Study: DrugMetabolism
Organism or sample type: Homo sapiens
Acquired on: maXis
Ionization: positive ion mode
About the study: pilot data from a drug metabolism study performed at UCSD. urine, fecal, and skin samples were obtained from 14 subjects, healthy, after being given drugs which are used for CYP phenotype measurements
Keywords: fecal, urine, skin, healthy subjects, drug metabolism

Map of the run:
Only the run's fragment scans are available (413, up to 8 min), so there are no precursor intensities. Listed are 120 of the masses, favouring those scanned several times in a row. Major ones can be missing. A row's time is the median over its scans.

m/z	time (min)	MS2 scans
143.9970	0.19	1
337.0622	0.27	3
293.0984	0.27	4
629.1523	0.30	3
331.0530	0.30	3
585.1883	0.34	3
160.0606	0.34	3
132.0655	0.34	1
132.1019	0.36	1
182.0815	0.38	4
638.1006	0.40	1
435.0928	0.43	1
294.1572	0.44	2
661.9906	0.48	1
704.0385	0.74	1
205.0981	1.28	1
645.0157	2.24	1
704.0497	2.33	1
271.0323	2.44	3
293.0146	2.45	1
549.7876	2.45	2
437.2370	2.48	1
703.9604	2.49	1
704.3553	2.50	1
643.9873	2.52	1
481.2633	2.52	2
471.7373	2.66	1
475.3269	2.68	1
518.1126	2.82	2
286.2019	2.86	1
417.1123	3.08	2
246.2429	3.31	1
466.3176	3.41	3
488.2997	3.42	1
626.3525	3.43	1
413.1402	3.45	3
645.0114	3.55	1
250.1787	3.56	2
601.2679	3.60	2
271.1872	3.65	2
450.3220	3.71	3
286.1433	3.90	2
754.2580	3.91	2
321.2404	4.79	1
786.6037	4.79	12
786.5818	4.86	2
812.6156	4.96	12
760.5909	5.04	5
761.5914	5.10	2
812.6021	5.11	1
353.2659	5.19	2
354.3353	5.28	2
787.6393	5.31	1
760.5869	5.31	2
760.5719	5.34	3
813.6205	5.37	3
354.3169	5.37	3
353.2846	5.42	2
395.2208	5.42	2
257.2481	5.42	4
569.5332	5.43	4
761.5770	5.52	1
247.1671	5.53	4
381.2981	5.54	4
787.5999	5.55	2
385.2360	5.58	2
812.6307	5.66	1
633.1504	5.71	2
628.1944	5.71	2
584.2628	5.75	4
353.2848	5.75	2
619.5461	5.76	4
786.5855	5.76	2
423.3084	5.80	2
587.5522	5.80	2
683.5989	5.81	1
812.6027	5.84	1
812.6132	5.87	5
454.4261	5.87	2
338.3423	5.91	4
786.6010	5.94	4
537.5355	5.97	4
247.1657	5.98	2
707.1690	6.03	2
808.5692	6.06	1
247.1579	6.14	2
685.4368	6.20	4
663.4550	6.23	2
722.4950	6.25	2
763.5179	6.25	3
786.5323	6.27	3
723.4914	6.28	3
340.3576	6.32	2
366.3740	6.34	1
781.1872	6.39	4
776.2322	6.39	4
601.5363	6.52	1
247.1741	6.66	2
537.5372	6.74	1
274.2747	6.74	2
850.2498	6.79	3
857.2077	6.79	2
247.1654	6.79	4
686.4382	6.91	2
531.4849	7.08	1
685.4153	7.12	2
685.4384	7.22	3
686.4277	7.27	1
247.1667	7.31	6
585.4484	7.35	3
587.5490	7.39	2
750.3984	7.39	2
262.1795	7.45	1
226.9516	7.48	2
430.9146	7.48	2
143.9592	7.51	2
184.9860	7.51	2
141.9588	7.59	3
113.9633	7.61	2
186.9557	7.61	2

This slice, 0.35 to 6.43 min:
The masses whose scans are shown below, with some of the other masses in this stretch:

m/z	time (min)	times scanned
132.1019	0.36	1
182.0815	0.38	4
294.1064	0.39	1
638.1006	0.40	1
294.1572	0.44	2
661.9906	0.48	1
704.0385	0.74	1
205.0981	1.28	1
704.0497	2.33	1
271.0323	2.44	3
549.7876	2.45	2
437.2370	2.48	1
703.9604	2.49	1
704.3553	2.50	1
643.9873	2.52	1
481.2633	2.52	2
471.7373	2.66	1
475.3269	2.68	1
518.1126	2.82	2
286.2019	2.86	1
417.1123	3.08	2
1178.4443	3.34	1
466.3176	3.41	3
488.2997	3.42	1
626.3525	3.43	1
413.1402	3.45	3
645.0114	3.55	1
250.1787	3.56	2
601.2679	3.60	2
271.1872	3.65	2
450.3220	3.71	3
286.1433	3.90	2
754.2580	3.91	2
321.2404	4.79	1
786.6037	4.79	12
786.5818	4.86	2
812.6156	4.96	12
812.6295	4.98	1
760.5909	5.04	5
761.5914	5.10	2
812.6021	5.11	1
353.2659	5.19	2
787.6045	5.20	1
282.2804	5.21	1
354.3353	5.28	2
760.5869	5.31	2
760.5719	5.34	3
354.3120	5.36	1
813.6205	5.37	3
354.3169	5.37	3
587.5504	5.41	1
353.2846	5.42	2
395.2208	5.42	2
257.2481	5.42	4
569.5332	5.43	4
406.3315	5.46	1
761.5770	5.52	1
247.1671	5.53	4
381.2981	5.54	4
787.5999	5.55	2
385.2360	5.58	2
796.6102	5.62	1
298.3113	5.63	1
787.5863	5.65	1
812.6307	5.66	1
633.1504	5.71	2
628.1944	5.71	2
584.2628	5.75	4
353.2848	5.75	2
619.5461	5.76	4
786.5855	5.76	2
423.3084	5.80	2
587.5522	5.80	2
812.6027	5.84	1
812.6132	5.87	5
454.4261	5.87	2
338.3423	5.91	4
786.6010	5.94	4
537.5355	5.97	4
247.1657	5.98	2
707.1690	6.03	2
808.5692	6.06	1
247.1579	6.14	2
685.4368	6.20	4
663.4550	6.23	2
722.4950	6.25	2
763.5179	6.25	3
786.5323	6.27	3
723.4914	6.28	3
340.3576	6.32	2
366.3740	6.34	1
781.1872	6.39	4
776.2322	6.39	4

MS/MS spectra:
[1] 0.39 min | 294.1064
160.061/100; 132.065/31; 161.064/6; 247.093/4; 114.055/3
Tentative formulas, best first: C13H16N3O5+ 0.09.

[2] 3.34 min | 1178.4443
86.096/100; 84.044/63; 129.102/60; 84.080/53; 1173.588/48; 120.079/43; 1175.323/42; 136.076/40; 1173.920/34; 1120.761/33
Low-mass fragments fit 86.096 C5H12N+, 84.080 C5H10N+. Often a marker: 86.096 (leucine or isoleucine immonium), 84.080 (lysine or pipecolate immonium); isomers are possible.

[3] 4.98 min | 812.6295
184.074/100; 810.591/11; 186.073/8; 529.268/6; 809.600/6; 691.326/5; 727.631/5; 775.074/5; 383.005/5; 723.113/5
Ion formula probably C45H87N3O7P+. Another ion of the same compound would help confirm this. Confidence 0.72.

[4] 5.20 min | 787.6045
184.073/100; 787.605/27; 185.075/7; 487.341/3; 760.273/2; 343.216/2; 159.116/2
Ion formula C44H85NO8P+; adduct and structure open. Confidence 0.94. Class: Glycerophospholipids. What was isolated is the M+1 isotope of that ion.

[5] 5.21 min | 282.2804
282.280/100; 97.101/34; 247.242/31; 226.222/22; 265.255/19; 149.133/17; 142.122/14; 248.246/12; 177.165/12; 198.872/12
A weak lead: FA 18:1 amide, C18H35NO, [M+H]+. Confidence 0.56.

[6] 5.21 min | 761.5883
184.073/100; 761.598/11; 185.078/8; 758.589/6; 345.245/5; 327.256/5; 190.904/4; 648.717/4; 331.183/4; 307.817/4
A weak lead: PC 34:1, C42H82NO8P, [M+H]+. What was isolated is the M+1 isotope of that ion. Confidence 0.55.

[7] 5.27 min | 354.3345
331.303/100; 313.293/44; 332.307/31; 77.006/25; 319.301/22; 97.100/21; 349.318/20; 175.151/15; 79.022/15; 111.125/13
Ion formula C22H44NO2+; adduct and structure open. This scan alone may not settle the call. Some main peaks are unassigned, so the spectrum may be mixed.

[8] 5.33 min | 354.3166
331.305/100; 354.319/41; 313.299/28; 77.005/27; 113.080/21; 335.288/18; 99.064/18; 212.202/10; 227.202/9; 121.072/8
Low-mass fragments fit 113.080 C4H9N4+.

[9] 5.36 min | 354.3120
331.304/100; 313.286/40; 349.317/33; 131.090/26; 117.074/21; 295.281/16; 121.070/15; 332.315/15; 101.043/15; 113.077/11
Unknown.

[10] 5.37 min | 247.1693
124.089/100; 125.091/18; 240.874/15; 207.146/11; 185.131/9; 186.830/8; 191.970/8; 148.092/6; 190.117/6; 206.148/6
Ion formula probably C16H23O2+. This scan alone may not settle the call. Confidence 0.82.

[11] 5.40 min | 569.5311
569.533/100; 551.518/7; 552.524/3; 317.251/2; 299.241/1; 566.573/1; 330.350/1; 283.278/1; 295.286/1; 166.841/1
Tentative formulas, best first: C36H73O2S+ 0.17. Precursor loses H2O to 551.518.

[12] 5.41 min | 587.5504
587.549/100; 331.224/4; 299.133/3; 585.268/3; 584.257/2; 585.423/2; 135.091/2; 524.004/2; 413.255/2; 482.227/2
Ion formula C36H72N2NaO2+; adduct and structure open. Another ion of the same compound would help confirm this.

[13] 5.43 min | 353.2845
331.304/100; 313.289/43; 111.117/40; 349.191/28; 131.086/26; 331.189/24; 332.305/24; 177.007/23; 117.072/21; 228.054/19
Low-mass fragments fit 111.117 C8H15+.

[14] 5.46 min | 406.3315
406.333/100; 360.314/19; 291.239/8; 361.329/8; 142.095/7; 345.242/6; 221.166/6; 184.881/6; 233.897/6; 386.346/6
Ion formula probably C25H44NO3+. This scan alone may not settle the call.

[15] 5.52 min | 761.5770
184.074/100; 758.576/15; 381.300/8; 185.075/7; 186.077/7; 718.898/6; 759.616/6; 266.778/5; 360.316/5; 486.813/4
Likely formula C41H78NO8P ([M+NH4]+, ion C41H82N2O8P+). Confidence 0.75.

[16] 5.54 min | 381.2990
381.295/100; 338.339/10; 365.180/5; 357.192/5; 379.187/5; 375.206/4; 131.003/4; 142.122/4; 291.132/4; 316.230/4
Ion formula C21H42NaO4+; adduct and structure open. Another ion of the same compound would help confirm this.

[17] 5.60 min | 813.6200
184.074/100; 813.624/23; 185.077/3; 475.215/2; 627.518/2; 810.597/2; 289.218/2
Likely the lipid PC 38:3 (C46H86NO8P, [M+H]+). What was isolated is the M+1 isotope of that ion. Confidence 0.75.

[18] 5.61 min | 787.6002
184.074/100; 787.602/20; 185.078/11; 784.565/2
Ion formula probably C44H85NO8P+. Confidence 0.88. Class: Glycerophospholipids. What was isolated is the M+1 isotope of that ion.

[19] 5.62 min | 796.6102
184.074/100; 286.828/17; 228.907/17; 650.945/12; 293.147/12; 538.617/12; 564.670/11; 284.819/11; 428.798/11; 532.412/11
A weak lead: PC O-38:5, C46H84NO7P, [M+H]+. What was isolated is the M+2 isotope of that ion. Confidence 0.66.

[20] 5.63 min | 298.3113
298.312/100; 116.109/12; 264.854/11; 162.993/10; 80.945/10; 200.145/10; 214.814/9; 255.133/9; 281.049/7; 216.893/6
Ion formula probably C19H40NO+. This scan alone may not settle the call.

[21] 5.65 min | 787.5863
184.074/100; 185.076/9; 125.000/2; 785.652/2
Ion formula probably C43H84N2O8P+. This scan alone may not settle the call. Confidence 0.57.

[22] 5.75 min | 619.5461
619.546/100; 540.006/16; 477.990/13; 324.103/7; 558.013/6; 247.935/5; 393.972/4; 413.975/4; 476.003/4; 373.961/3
Reads as inorganic or metal-containing ion. This scan alone may not settle the call. Confidence 0.78.

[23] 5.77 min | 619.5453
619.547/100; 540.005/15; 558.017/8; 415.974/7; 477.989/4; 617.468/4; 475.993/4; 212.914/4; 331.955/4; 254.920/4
Reads as inorganic or metal-containing ion. This scan alone may not settle the call. Confidence 0.78.

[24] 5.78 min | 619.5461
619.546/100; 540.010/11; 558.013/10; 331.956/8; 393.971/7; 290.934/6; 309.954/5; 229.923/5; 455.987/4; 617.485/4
Reads as inorganic or metal-containing ion. This scan alone may not settle the call. Confidence 0.78.

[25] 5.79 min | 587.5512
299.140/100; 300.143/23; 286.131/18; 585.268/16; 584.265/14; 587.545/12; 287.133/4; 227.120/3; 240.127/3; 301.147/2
Ion formula probably C36H72N2NaO2+. Another ion of the same compound would help confirm this.

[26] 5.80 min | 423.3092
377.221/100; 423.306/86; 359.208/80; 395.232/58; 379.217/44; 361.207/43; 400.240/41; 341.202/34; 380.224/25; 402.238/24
No annotation.

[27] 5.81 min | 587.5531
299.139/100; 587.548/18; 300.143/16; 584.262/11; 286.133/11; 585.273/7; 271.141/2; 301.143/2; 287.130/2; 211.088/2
Ion formula probably C36H72N2NaO2+. Another ion of the same compound would help confirm this.

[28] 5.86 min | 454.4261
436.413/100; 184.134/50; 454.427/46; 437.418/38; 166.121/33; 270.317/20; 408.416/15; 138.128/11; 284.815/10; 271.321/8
Assigned ions: 436.413 C28H54NO2+, 408.416 C27H54NO+, 184.134 C10H18NO2+, 166.121 C10H16NO+. [M+H]+ of C28H55NO3; a weak lead is 10-(octadecylamino)-10-oxodecanoic acid, CCCCCCCCCCCCCCCCCCNC(=O)CCCCCCCCC(=O)O or something close to it. Confidence 0.64. Class: Fatty Acyls.

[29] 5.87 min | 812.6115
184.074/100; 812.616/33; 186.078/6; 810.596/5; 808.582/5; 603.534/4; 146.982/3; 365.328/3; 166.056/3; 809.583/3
Likely the lipid PC 38:3 (C46H86NO8P, [M+H]+). Confidence 0.75.

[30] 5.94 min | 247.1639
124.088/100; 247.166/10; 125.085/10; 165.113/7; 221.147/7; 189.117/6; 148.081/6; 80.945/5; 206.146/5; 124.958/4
Ion formula probably C12H19N6+. This scan alone may not settle the call. Confidence 0.83.

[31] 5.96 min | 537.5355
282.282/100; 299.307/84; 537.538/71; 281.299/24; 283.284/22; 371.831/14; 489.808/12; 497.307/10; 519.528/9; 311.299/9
Ion formula probably C34H69N2O2+.

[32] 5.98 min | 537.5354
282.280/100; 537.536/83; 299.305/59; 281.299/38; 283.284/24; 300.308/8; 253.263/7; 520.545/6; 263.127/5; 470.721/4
[M+H]+ of C34H68N2O2; a weak lead is N-[2-(hexadecanoylamino)ethyl]hexadecanamide, CCCCCCCCCCCCCCCC(=O)NCCNC(=O)CCCCCCCCCCCCCCC or something close to it. Confidence 0.63. Class: Fatty Acyls. This scan alone may not settle the call.

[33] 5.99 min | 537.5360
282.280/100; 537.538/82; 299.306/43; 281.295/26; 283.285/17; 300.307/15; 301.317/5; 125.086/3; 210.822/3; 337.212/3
Assigned ions: 299.306 C18H39N2O+, 282.280 C18H36NO+. [M+H]+ of C34H68N2O2; a weak lead is N-[2-(hexadecanoylamino)ethyl]hexadecanamide, CCCCCCCCCCCCCCCC(=O)NCCNC(=O)CCCCCCCCCCCCCCC or something close to it. Confidence 0.65. Class: Fatty Acyls.

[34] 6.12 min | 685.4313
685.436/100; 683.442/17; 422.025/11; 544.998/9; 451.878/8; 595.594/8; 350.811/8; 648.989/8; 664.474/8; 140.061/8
Ion formula probably C42H63NaO4P+. Another ion of the same compound would help confirm this.

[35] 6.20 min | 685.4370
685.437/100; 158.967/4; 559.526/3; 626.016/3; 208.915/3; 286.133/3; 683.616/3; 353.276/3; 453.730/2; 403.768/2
Ion formula probably C42H63NaO4P+. Another ion of the same compound would help confirm this.

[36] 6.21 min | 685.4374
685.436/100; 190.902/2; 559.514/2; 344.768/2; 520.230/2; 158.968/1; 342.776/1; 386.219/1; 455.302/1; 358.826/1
Ion formula probably C42H63NaO4P+. Another ion of the same compound would help confirm this.

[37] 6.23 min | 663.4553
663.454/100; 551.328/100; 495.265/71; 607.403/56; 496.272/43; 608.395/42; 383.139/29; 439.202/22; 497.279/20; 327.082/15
[M+H]+ of C42H63O4P; a weak lead is Tris(2,4-di-tert-butylphenyl)phosphate, CC(C)(C)c1ccc(OP(=O)(Oc2ccc(C(C)(C)C)cc2C(C)(C)C)Oc2ccc(C(C)(C)C)cc2C(C)(C)C)c(C(C)(C)C)c1 or something close to it. This scan alone may not settle the call. Confidence 0.51.
Ranked candidates for C42H63O4P [M+H]+:
16% Tris(2,4-di-tert-butylphenyl)phosphate, CC(C)(C)c1ccc(OP(=O)(Oc2ccc(C(C)(C)C)cc2C(C)(C)C)Oc2ccc(C(C)(C)C)cc2C(C)(C)C)c(C(C)(C)C)c1
3% tris(2,6-ditert-butylphenyl) phosphate, CC(C)(C)c1cccc(C(C)(C)C)c1OP(=O)(Oc1c(C(C)(C)C)cccc1C(C)(C)C)Oc1c(C(C)(C)C)cccc1C(C)(C)C
3% tris(2,5-ditert-butylphenyl) phosphate, CC(C)(C)c1ccc(C(C)(C)C)c(OP(=O)(Oc2cc(C(C)(C)C)ccc2C(C)(C)C)Oc2cc(C(C)(C)C)ccc2C(C)(C)C)c1
78% other

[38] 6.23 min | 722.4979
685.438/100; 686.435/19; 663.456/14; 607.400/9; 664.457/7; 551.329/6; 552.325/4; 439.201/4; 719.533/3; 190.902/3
Tentative formulas, best first: C44H68NO7+ 0.09.

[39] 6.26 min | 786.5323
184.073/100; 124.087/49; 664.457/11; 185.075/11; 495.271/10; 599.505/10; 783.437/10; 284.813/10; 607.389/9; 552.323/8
Ion formula probably C42H77NO10P+. This scan alone may not settle the call. Confidence 0.73.

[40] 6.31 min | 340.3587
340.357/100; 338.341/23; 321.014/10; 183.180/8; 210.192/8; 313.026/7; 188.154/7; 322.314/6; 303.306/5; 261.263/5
Ion formula probably C22H46NO+. This scan alone may not settle the call.

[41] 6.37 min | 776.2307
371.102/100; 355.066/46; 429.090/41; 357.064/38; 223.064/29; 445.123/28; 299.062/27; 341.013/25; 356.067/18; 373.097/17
Reads as siloxane background ion. This scan alone may not settle the call. Confidence 0.93.

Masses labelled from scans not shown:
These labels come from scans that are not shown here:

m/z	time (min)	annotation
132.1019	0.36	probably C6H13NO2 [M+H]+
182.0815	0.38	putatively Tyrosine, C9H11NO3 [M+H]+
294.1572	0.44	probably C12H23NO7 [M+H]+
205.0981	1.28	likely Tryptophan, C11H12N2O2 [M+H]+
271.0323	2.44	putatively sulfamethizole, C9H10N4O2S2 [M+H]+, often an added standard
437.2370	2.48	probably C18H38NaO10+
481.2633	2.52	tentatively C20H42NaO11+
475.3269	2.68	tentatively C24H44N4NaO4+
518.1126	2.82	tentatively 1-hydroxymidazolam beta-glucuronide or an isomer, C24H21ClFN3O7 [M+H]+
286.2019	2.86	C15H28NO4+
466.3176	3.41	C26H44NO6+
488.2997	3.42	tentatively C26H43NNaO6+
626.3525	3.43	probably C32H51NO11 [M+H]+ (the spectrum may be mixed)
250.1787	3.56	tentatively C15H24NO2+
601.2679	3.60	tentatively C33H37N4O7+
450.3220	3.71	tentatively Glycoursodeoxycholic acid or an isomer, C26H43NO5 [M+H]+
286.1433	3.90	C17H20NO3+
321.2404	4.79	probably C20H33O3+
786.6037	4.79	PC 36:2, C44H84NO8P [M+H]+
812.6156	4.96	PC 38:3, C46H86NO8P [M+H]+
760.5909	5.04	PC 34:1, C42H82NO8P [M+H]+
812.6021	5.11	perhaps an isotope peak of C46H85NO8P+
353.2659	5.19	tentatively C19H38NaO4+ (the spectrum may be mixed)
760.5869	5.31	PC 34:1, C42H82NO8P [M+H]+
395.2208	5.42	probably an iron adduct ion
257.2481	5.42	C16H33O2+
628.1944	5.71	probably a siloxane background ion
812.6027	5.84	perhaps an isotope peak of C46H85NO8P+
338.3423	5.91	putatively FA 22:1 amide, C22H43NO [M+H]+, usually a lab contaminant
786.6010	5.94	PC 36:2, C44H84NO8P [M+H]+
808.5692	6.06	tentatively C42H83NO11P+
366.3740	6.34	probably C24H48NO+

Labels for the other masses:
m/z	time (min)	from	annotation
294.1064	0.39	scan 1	unassigned
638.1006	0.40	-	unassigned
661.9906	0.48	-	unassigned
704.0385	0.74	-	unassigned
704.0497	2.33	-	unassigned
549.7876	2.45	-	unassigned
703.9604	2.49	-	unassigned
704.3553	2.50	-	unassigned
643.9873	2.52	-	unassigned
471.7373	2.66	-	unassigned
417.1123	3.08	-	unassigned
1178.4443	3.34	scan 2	unassigned
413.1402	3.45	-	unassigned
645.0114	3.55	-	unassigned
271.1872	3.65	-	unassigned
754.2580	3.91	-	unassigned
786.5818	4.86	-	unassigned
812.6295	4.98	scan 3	tentatively C45H87N3O7P+
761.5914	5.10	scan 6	perhaps an isotope peak of C42H83NO8P+
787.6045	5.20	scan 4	perhaps an isotope peak of C44H85NO8P+
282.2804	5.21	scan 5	tentatively FA 18:1 amide, C18H35NO [M+H]+, usually a lab contaminant
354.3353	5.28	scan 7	probably C22H44NO2+ (the spectrum may be mixed)
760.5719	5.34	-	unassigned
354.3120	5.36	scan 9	unassigned
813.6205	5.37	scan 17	perhaps an isotope peak of C46H87NO8P+
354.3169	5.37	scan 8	unassigned
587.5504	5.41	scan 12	probably C36H72N2NaO2+
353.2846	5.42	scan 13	unassigned
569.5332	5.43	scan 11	unassigned
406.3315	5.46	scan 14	tentatively C25H44NO3+
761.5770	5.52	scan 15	probably C41H78NO8P [M+NH4]+
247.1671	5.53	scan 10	tentatively C16H23O2+
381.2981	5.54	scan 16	probably C21H42NaO4+
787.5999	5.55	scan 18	perhaps an isotope peak of C44H85NO8P+
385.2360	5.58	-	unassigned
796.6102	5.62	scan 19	perhaps an isotope peak of C46H85NO7P+
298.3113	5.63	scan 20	tentatively C19H40NO+
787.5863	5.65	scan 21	tentatively C43H84N2O8P+
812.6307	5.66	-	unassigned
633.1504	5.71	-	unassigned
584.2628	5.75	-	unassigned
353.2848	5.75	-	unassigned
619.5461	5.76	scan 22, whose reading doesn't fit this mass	unassigned
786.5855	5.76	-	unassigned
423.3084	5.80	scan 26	unassigned
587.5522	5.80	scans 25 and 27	tentatively C36H72N2NaO2+
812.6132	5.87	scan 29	likely PC 38:3, C46H86NO8P [M+H]+
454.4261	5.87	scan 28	tentatively 10-(octadecylamino)-10-oxodecanoic acid or an isomer, C28H55NO3 [M+H]+, usually a lab contaminant
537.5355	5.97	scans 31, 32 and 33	tentatively N-[2-(hexadecanoylamino)ethyl]hexadecanamide or an isomer, C34H68N2O2 [M+H]+, usually a lab contaminant
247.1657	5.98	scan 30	tentatively C12H19N6+
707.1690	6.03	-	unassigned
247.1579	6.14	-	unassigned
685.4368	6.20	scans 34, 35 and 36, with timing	probably [M+Na]+ of the molecule that gives 663.4550 (tentatively Tris(2,4-di-tert-butylphenyl)phosphate or an isomer), usually a lab contaminant
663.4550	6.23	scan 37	tentatively Tris(2,4-di-tert-butylphenyl)phosphate or an isomer, C42H63O4P [M+H]+, usually a lab contaminant
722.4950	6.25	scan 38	unassigned
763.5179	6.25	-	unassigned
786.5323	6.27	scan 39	tentatively C42H77NO10P+
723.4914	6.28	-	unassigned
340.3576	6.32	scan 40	tentatively C22H46NO+
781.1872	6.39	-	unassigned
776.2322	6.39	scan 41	probably a siloxane background ion

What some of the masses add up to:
- At 6.23 min, 2 masses probably come from one molecule, tentatively Tris(2,4-di-tert-butylphenyl)phosphate or an isomer (C42H63O4P), usually a lab contaminant: 663.4550 [M+H]+ and 685.4368 [M+Na]+.